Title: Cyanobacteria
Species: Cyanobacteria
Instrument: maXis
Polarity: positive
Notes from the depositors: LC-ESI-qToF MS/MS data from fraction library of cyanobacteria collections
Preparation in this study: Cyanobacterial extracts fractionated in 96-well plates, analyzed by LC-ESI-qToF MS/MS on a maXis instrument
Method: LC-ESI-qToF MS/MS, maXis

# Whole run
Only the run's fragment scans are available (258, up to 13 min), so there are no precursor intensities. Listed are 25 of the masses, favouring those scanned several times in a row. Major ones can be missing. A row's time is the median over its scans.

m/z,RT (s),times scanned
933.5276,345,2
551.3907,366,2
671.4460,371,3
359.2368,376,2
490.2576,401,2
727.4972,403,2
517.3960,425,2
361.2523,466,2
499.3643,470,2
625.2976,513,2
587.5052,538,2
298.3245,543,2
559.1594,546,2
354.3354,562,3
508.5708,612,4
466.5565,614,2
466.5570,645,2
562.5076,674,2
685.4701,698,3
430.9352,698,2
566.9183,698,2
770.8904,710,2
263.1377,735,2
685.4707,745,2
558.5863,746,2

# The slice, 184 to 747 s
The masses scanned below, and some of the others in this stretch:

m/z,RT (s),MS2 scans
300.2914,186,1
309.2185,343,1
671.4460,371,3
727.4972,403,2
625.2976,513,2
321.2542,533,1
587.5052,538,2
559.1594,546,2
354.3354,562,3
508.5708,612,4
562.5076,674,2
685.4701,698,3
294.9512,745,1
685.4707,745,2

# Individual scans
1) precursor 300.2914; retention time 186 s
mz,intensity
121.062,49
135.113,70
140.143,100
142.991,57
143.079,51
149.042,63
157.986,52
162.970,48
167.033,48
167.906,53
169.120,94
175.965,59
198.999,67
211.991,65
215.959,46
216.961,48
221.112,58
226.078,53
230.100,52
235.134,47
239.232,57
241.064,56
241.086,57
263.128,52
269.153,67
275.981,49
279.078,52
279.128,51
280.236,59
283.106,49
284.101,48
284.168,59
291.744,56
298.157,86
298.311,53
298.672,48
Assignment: Best ion formula, uncertain: C18H38NO2+.

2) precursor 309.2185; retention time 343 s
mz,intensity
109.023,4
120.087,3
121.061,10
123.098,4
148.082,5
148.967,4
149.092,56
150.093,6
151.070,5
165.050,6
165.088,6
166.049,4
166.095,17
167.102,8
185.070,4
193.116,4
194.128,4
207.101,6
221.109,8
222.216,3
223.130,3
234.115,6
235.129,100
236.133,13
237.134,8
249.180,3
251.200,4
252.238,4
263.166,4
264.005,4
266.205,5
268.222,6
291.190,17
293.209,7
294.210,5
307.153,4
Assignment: Ion formula C20H30NaO+; adduct and structure open. Another ion of the same compound would help confirm this.

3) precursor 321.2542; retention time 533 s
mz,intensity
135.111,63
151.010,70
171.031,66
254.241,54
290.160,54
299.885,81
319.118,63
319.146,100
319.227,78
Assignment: Best ion formula, uncertain: C19H33N2O2+.

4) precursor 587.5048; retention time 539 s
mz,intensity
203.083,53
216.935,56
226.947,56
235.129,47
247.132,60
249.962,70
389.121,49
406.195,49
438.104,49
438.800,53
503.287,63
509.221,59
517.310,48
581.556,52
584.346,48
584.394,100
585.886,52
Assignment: Ion formula C36H68NaO4+; adduct and structure open. Another ion of the same compound would help confirm this.

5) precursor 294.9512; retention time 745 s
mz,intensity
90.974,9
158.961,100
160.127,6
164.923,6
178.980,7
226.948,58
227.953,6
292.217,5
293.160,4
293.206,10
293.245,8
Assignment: Reads as inorganic or metal-containing ion.

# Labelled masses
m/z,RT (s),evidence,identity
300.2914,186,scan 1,tentatively C18H38NO2+
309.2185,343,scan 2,probably C20H30NaO+
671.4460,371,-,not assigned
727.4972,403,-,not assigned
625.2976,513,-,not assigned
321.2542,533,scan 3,tentatively C19H33N2O2+
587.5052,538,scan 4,probably C36H68NaO4+
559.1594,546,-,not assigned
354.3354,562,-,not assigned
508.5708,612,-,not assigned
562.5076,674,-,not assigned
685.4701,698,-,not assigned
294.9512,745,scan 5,probably an inorganic or metal-containing ion
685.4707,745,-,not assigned